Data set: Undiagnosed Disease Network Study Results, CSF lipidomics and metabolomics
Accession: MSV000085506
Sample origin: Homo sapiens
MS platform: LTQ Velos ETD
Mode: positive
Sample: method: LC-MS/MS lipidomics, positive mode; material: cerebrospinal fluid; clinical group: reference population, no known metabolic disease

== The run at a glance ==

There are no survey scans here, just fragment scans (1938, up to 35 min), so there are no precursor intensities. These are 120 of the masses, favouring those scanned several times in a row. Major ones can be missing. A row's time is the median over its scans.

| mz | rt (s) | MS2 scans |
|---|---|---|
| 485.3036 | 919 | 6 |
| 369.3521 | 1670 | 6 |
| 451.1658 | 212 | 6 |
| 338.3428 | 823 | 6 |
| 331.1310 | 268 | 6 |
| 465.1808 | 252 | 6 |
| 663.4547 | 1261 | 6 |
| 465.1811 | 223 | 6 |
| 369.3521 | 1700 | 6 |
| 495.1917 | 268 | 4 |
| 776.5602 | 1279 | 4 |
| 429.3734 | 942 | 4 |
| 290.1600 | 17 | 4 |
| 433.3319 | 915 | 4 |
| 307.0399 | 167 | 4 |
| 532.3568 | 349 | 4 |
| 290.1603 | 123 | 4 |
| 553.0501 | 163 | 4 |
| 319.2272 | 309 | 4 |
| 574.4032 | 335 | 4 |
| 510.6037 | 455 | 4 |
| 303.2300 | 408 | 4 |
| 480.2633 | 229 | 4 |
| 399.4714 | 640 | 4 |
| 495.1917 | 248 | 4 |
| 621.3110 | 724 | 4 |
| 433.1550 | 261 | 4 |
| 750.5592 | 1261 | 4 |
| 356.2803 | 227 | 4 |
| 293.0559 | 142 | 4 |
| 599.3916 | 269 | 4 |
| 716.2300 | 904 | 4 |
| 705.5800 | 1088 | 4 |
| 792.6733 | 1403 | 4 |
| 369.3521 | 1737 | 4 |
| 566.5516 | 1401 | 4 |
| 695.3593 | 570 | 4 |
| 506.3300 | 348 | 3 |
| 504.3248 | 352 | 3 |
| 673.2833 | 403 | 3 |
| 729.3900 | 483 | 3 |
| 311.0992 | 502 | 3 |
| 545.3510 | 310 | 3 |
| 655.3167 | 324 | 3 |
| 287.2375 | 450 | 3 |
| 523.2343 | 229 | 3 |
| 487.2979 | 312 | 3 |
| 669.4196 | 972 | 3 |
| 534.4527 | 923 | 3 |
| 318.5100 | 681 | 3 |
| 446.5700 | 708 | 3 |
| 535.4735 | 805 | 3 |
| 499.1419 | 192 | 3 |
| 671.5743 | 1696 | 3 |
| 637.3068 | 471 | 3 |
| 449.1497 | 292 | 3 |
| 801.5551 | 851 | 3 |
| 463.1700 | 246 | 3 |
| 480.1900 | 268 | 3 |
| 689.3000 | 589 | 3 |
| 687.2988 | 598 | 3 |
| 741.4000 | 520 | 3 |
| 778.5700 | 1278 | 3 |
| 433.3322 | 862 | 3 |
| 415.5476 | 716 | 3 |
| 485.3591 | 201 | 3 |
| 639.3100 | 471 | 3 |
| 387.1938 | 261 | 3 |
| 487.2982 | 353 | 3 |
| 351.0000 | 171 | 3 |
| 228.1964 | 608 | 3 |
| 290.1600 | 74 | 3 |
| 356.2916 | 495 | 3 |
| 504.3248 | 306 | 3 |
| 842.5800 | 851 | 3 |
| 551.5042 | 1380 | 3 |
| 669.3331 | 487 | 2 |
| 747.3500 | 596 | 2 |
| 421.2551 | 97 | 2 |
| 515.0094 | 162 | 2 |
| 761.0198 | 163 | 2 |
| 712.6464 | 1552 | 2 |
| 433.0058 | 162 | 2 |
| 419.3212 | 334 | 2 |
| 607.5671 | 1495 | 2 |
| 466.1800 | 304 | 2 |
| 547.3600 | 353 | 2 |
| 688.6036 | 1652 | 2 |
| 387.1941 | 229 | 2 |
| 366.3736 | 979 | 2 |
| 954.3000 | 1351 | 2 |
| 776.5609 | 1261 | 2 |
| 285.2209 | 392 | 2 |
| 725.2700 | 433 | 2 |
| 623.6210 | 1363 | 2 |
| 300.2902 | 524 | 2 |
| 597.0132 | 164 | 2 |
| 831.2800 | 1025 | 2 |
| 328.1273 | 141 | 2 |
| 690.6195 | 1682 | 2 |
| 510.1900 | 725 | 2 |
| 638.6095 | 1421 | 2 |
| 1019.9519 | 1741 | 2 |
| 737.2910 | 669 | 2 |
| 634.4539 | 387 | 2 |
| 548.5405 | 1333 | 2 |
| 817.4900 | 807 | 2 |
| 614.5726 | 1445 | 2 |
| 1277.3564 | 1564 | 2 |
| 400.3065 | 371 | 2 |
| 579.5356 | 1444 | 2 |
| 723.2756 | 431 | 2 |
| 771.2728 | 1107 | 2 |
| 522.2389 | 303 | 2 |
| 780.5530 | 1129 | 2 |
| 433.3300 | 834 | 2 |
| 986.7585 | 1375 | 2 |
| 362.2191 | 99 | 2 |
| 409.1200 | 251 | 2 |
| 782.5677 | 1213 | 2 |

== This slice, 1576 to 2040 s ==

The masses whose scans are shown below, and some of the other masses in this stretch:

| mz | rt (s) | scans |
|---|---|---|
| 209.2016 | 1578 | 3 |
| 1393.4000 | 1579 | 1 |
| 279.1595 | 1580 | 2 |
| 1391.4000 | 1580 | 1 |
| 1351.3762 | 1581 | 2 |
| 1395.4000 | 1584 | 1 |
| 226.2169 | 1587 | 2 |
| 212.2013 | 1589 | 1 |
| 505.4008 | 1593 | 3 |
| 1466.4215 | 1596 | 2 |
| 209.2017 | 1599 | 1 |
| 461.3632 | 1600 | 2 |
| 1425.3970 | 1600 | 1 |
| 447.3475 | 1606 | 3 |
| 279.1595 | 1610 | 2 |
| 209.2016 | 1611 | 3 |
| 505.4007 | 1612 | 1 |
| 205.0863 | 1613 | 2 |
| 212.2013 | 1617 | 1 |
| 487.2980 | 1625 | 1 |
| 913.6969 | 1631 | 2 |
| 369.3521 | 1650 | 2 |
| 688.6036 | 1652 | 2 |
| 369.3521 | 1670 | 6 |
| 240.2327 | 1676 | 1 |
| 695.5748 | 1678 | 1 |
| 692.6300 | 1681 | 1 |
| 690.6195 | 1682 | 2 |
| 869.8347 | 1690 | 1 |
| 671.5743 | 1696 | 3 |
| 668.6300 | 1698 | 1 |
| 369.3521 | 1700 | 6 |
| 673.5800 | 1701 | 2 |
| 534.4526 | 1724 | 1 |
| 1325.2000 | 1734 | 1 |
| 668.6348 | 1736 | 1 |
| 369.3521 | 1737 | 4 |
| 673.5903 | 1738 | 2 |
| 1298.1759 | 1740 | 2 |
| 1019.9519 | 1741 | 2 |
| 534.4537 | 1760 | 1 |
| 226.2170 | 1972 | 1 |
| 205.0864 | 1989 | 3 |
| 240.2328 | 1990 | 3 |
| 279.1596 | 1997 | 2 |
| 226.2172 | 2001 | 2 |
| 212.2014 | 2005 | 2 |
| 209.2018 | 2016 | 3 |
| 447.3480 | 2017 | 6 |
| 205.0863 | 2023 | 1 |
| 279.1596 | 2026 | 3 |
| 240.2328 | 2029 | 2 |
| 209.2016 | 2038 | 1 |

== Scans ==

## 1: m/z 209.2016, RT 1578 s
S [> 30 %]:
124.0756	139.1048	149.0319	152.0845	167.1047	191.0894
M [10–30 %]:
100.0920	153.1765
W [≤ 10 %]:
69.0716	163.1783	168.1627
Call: Ion formula C13H25N2+; adduct and structure open. This scan alone may not settle the call.

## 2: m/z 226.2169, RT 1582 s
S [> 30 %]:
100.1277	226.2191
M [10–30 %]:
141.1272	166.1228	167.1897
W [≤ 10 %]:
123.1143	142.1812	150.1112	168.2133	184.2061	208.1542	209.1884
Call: Precursor loses C2H2O to 184.2061. No confident formula. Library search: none.

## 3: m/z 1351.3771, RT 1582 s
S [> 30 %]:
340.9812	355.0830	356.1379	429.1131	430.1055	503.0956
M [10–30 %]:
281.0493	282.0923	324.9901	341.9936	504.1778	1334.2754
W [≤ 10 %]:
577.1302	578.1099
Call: Reads as siloxane background ion. This scan alone may not settle the call.

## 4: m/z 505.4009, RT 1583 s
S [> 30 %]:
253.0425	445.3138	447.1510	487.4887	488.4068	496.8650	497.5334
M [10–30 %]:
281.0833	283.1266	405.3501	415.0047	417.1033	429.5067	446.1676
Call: Ion formula probably C30H53N2O4+. This scan alone may not settle the call.

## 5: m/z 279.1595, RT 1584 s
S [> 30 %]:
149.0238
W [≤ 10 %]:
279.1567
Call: C16H23O4+; most likely C16H22O4 as [M+H]+. No structure assigned. Likely class: Benzene and substituted derivatives.

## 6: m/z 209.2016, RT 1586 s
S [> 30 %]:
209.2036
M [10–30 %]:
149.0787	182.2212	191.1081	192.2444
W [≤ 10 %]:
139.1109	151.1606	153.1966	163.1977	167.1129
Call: Ion formula C13H25N2+; adduct and structure open. This scan alone may not settle the call.

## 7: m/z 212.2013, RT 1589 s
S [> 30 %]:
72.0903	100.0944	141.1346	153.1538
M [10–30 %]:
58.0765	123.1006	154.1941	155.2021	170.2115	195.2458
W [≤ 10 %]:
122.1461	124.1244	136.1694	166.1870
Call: Ion formula probably C13H26NO+. This scan alone may not settle the call.

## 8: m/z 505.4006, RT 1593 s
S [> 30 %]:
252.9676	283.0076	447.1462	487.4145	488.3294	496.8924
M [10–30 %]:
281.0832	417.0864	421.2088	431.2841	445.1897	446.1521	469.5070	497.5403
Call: Ion formula probably C30H53N2O4+. This scan alone may not settle the call.

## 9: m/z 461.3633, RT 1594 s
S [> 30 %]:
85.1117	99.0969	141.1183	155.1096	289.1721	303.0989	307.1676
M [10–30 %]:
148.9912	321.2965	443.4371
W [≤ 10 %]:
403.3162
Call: Ion formula probably C29H49O4+. This scan alone may not settle the call. Some main peaks are unassigned, so the spectrum may be mixed.

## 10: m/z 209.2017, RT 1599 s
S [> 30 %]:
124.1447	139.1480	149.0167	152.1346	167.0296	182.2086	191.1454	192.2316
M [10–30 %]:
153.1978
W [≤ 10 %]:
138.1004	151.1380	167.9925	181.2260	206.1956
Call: Ion formula probably C13H25N2+. This scan alone may not settle the call.

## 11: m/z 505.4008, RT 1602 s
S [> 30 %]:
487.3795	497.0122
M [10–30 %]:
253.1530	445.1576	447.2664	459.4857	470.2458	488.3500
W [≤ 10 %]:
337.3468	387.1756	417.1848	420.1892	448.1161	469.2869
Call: Ion formula probably C30H53N2O4+. This scan alone may not settle the call.

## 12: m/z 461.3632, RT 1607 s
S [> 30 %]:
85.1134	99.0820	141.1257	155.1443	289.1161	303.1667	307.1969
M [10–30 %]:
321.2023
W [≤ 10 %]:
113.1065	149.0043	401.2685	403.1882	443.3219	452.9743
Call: Ion formula probably C29H49O4+. This scan alone may not settle the call. Some main peaks are unassigned, so the spectrum may be mixed.

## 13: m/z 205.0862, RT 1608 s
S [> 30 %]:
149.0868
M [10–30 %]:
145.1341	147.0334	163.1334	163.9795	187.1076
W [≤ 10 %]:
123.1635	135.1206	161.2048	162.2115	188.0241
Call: Ion formula probably C12H13O3+. This scan alone may not settle the call. Some main peaks are unassigned, so the spectrum may be mixed.

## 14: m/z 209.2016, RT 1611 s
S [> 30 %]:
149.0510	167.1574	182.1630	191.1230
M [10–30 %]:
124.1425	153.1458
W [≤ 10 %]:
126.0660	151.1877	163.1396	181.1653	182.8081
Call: Ion formula C13H25N2+; adduct and structure open. This scan alone may not settle the call.

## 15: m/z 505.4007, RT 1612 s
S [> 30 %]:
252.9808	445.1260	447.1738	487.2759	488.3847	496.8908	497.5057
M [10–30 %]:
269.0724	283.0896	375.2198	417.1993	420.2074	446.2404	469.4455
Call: Ion formula probably C30H53N2O4+. This scan alone may not settle the call.

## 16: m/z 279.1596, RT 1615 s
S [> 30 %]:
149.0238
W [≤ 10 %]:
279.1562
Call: C16H23O4+; most likely C16H22O4 as [M+H]+. No structure assigned. Likely class: Benzene and substituted derivatives. This scan alone may not settle the call.

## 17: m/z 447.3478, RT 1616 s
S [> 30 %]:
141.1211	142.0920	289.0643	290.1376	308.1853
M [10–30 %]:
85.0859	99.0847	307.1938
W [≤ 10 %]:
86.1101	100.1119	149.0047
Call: Ion formula C28H47O4+; adduct and structure open. This scan alone may not settle the call. Some main peaks are unassigned, so the spectrum may be mixed.

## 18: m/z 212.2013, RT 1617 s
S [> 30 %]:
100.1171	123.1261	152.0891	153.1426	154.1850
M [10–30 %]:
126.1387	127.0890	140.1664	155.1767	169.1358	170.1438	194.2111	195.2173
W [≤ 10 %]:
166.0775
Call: Ion formula probably C13H26NO+. This scan alone may not settle the call.

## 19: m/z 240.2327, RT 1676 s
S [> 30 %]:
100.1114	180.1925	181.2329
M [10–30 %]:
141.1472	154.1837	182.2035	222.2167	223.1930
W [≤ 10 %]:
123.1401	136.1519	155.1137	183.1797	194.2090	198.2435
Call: C15H30NO+; most likely C15H29NO as [M+H]+. No structure assigned.

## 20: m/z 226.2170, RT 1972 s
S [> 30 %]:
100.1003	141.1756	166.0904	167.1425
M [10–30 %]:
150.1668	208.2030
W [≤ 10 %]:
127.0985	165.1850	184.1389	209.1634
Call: Precursor loses C3H9N to 167.1425. Ion formula probably C14H28NO+. This scan alone may not settle the call.

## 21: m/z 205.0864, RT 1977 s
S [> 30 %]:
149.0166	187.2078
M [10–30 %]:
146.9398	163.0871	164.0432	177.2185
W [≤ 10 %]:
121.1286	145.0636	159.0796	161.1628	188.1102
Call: Ion formula probably C12H13O3+. This scan alone may not settle the call. Some main peaks are unassigned, so the spectrum may be mixed.

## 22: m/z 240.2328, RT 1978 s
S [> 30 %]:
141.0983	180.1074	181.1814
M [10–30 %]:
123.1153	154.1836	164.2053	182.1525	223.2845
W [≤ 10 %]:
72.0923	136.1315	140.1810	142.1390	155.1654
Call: Ion formula probably C15H30NO+. This scan alone may not settle the call.

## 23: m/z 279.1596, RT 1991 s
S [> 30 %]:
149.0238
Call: C16H23O4+; most likely C16H22O4 as [M+H]+. No structure assigned. Likely class: Benzene and substituted derivatives.
Chance of each structure for C16H22O4 [M+H]+:
  34% Dibutyl phthalate, CCCCOC(=O)c1ccccc1C(=O)OCCCC
  7% Diisobutyl phthalate, CC(C)COC(=O)c1ccccc1C(=O)OCC(C)C
  7% Octyl hydrogen phthalate, CCCCCCCCOC(=O)c1ccccc1C(=O)O
  52% other

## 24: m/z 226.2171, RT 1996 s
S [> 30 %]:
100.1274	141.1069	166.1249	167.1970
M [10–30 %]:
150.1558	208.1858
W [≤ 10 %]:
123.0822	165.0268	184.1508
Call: Ion formula probably C14H28NO+. This scan alone may not settle the call.

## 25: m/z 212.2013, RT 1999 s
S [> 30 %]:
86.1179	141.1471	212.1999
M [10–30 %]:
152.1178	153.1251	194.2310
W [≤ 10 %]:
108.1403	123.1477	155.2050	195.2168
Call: Ion formula probably C13H26NO+. This scan alone may not settle the call.

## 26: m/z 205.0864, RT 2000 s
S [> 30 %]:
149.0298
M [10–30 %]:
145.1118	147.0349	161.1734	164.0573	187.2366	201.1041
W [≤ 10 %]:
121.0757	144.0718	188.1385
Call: Ion formula probably C12H13O3+. This scan alone may not settle the call. Some main peaks are unassigned, so the spectrum may be mixed.

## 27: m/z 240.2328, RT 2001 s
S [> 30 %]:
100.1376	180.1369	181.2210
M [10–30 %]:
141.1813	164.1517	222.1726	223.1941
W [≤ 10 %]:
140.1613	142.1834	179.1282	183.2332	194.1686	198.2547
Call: Ion formula probably C15H30NO+. This scan alone may not settle the call.

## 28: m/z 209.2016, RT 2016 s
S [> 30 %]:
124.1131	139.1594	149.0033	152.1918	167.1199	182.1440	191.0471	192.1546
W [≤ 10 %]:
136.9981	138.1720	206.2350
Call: Ion formula probably C13H25N2+. This scan alone may not settle the call.

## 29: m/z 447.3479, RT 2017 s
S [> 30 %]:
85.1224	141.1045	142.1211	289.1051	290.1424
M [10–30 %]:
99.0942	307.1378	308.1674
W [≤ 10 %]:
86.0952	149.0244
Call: Ion formula probably C28H47O4+. This scan alone may not settle the call. Some main peaks are unassigned, so the spectrum may be mixed.

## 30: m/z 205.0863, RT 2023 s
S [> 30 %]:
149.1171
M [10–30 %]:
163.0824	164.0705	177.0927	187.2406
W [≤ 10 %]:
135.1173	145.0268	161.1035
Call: Ion formula probably C12H13O3+. This scan alone may not settle the call. Some main peaks are unassigned, so the spectrum may be mixed.

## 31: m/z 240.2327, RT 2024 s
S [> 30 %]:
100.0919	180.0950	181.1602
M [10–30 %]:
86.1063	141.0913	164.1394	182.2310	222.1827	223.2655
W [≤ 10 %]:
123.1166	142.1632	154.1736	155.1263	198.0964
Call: Precursor loses C3H9N to 181.1602. Ion formula probably C15H30NO+.

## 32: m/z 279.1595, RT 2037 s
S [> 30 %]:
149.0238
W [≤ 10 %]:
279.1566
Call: C16H23O4+; most likely C16H22O4 as [M+H]+. No structure assigned. Likely class: Benzene and substituted derivatives.
Chance of each structure for C16H22O4 [M+H]+:
  34% Dibutyl phthalate, CCCCOC(=O)c1ccccc1C(=O)OCCCC
  5% Diisobutyl phthalate, CC(C)COC(=O)c1ccccc1C(=O)OCC(C)C
  5% Octyl hydrogen phthalate, CCCCCCCCOC(=O)c1ccccc1C(=O)O
  56% other

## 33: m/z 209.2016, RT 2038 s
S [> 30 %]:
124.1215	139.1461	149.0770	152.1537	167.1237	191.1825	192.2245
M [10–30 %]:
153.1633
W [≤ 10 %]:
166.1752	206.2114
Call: Reads as siloxane background ion. This scan alone may not settle the call.

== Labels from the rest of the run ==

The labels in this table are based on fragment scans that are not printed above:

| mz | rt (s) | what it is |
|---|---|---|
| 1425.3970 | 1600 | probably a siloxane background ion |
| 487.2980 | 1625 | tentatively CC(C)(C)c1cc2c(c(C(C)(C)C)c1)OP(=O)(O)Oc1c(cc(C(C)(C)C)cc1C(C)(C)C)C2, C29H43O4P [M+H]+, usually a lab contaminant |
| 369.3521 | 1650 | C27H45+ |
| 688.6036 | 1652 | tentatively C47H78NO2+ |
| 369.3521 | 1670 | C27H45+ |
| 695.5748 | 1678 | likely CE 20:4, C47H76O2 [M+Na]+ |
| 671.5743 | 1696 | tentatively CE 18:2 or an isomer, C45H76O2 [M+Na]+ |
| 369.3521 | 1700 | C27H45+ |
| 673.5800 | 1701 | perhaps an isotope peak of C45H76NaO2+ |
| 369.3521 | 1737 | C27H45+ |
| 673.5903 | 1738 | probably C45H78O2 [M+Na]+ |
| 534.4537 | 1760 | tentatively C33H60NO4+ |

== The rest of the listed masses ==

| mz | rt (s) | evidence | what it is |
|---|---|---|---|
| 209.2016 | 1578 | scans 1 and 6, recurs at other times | probably C13H25N2+ (perhaps background, or a peak's tail) |
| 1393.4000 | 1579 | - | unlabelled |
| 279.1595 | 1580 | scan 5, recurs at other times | probably C16H22O4 [M+H]+ (perhaps background, or a peak's tail) |
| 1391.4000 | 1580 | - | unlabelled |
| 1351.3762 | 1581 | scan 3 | probably a siloxane background ion |
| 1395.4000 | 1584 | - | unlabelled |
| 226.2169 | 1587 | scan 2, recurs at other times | unlabelled (perhaps background, or a peak's tail) |
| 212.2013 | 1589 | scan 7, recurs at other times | tentatively C13H26NO+ (perhaps background, or a peak's tail) |
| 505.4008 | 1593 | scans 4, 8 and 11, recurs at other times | tentatively C30H53N2O4+ (perhaps background, or a peak's tail) |
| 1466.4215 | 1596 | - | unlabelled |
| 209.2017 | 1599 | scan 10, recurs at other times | tentatively C13H25N2+ (perhaps background, or a peak's tail) |
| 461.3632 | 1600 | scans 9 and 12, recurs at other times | tentatively C29H49O4+ (the spectrum may be mixed) (perhaps background, or a peak's tail) |
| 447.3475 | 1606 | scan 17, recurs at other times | probably C28H47O4+ (the spectrum may be mixed) (perhaps background, or a peak's tail) |
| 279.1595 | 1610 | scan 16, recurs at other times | probably C16H22O4 [M+H]+ (perhaps background, or a peak's tail) |
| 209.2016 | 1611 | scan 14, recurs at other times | probably C13H25N2+ (perhaps background, or a peak's tail) |
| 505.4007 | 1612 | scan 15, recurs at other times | tentatively C30H53N2O4+ (perhaps background, or a peak's tail) |
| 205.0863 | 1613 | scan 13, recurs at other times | tentatively C12H13O3+ (the spectrum may be mixed) (perhaps background, or a peak's tail) |
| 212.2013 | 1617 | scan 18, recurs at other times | tentatively C13H26NO+ (perhaps background, or a peak's tail) |
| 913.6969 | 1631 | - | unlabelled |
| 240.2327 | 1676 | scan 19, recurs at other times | probably C15H29NO [M+H]+ (perhaps background, or a peak's tail) |
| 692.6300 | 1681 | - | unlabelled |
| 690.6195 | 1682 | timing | probably [M+NH4]+ of the molecule that gives 695.5748 (likely CE 20:4) |
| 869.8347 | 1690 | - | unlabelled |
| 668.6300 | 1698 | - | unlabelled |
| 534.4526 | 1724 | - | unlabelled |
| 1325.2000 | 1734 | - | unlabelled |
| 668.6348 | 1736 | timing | probably [M+NH4]+ of the molecule that gives 673.5903 (C45H78O2) |
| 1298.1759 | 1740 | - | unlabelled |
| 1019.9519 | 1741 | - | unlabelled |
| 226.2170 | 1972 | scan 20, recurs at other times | tentatively C14H28NO+ (perhaps background, or a peak's tail) |
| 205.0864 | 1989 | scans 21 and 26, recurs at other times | tentatively C12H13O3+ (the spectrum may be mixed) (perhaps background, or a peak's tail) |
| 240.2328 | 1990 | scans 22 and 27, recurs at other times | tentatively C15H30NO+ (perhaps background, or a peak's tail) |
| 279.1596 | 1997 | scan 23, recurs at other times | probably C16H22O4 [M+H]+ (perhaps background, or a peak's tail) |
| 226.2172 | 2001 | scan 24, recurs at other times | tentatively C14H28NO+ (perhaps background, or a peak's tail) |
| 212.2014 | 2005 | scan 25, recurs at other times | tentatively C13H26NO+ (perhaps background, or a peak's tail) |
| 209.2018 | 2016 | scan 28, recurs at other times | tentatively C13H25N2+ (perhaps background, or a peak's tail) |
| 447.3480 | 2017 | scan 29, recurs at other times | tentatively C28H47O4+ (the spectrum may be mixed) (perhaps background, or a peak's tail) |
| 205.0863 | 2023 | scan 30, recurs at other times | tentatively C12H13O3+ (the spectrum may be mixed) (perhaps background, or a peak's tail) |
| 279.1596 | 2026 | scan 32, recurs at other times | probably C16H22O4 [M+H]+ (perhaps background, or a peak's tail) |
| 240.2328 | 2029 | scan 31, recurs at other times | tentatively C15H30NO+ (perhaps background, or a peak's tail) |
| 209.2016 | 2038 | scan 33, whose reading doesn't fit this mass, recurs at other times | unlabelled (perhaps background, or a peak's tail) |

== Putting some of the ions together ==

- At 1678 s, 2 masses probably come from one molecule, likely CE 20:4 (C47H76O2): 695.5748 [M+Na]+ and 690.6195 [M+NH4]+.
- At 1738 s, 2 masses probably come from one molecule, C45H78O2: 673.5903 [M+Na]+ and 668.6348 [M+NH4]+.